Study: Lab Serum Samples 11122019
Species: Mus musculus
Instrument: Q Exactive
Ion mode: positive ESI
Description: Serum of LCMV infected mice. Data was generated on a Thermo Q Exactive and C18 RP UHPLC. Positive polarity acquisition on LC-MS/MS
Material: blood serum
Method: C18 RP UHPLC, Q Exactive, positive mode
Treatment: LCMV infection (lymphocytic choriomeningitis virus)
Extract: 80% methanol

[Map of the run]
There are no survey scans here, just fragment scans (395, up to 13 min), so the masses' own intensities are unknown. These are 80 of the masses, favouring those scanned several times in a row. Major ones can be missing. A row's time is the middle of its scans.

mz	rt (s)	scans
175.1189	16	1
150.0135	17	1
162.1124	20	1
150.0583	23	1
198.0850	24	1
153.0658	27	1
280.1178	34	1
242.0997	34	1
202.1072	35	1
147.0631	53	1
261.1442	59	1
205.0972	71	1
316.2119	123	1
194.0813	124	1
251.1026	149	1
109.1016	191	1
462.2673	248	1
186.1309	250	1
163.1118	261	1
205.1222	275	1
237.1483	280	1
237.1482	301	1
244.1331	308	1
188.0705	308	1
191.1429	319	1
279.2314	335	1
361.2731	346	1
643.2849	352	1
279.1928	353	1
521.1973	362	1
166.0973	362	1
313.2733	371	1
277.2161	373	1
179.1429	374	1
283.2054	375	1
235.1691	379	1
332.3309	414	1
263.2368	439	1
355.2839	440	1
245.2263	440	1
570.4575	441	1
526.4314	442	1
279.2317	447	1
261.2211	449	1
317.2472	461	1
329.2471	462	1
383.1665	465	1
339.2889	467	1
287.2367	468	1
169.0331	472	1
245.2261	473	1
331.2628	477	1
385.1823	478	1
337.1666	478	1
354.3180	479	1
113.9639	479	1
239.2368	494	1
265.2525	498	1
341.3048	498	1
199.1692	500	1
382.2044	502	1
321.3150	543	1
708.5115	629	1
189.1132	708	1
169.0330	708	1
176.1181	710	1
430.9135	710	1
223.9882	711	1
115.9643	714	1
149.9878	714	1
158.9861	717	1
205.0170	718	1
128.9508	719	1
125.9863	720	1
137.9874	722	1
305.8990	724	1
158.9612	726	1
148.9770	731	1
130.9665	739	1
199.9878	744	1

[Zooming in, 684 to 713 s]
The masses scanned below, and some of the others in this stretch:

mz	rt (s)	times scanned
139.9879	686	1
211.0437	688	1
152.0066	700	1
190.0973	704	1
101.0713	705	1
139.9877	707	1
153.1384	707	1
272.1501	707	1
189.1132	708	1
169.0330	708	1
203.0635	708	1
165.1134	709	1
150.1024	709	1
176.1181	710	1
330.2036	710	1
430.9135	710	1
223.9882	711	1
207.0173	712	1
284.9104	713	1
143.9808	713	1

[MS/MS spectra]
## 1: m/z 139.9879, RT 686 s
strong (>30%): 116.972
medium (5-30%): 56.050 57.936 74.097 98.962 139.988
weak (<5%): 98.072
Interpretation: Likely nickel adduct ion: NiC4H6N2+. Confidence 0.60.

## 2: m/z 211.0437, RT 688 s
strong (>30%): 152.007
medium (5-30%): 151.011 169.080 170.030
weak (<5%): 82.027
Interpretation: Formula candidates: C5H8N4NaO4+ 0.14.

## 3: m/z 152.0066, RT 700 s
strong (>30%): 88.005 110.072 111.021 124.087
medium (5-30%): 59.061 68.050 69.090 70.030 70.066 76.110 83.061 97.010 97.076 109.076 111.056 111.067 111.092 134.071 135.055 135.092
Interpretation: Best ion formula, uncertain: C3H3N3NaO3+. Another ion of the same compound would help confirm this.

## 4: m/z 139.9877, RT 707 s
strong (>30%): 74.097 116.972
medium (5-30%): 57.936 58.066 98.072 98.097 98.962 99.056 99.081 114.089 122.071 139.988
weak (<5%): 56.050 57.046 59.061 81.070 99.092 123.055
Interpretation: Likely nickel adduct ion: NiC4H6N2+. Confidence 0.60.

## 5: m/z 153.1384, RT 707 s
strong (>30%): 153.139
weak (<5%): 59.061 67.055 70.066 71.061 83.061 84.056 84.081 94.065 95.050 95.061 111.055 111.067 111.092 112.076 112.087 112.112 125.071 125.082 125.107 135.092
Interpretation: Best ion formula, uncertain: C9H17N2+. Confidence 0.90.
Annotated peaks:
m/z 59.061 C2H7N2+ (C7H10 lost)
m/z 67.055 C5H7+ (C4H10N2 lost)
m/z 70.066 C4H8N+ (C5H9N lost)
m/z 71.061 C3H7N2+ (C6H10 lost)
m/z 83.061 C4H7N2+ (C5H10 lost)
m/z 84.081 C5H10N+ (C4H7N lost)
m/z 94.065 C6H8N+ (C3H9N lost)
m/z 95.061 C5H7N2+ (C4H10 lost)
m/z 111.092 C6H11N2+ (C3H6 lost)
m/z 112.112 C7H14N+ (C2H3N lost)
m/z 125.107 C7H13N2+ (C2H4 lost)
m/z 153.139 precursor

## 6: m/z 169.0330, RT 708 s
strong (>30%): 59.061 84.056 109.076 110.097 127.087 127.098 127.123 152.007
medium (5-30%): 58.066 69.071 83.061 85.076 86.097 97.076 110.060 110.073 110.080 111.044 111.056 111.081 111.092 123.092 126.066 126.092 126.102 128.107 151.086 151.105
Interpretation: The ion is C3H6N4NaO3+. This scan alone may not settle the call.

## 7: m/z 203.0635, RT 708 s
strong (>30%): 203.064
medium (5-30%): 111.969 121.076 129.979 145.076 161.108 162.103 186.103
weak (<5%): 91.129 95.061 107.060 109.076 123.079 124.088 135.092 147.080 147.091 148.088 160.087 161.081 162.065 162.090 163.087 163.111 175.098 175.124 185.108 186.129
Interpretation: Low-mass fragments fit 145.076 C9H9N2+.

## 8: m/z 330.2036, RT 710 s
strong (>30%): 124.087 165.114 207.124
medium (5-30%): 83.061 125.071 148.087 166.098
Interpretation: Low-mass fragments fit 166.098 C8H12N3O+, 165.114 C8H13N4+, 125.071 C6H9N2O+, 124.087 C6H10N3+, 83.061 C4H7N2+. Formula candidates: C16H24N7O+ 0.12.

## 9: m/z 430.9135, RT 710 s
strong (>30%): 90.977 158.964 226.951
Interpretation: Reads as salt cluster ion. Confidence 0.84.

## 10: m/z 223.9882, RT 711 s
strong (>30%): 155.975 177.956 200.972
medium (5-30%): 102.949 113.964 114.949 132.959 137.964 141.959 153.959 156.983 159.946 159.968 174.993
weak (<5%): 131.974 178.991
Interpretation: Reads as inorganic or metal-containing ion. Confidence 0.80.

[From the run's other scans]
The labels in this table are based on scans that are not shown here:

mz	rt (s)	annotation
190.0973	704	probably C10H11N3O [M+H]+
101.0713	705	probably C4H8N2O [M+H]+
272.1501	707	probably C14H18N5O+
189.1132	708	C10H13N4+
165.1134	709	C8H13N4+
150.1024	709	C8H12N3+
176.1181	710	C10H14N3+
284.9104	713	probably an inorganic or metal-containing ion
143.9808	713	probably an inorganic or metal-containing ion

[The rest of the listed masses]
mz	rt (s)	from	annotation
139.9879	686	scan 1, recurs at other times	probably a nickel adduct ion (perhaps background, or a peak's tail)
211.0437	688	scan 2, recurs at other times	unassigned (perhaps background, or a peak's tail)
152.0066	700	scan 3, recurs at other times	tentatively C3H3N3NaO3+ (perhaps background, or a peak's tail)
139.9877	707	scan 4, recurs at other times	probably a nickel adduct ion (perhaps background, or a peak's tail)
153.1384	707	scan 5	tentatively C9H17N2+
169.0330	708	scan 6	probably C3H6N4NaO3+
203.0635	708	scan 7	unassigned
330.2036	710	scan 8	unassigned
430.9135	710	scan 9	probably a salt cluster ion
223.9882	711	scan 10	probably an inorganic or metal-containing ion
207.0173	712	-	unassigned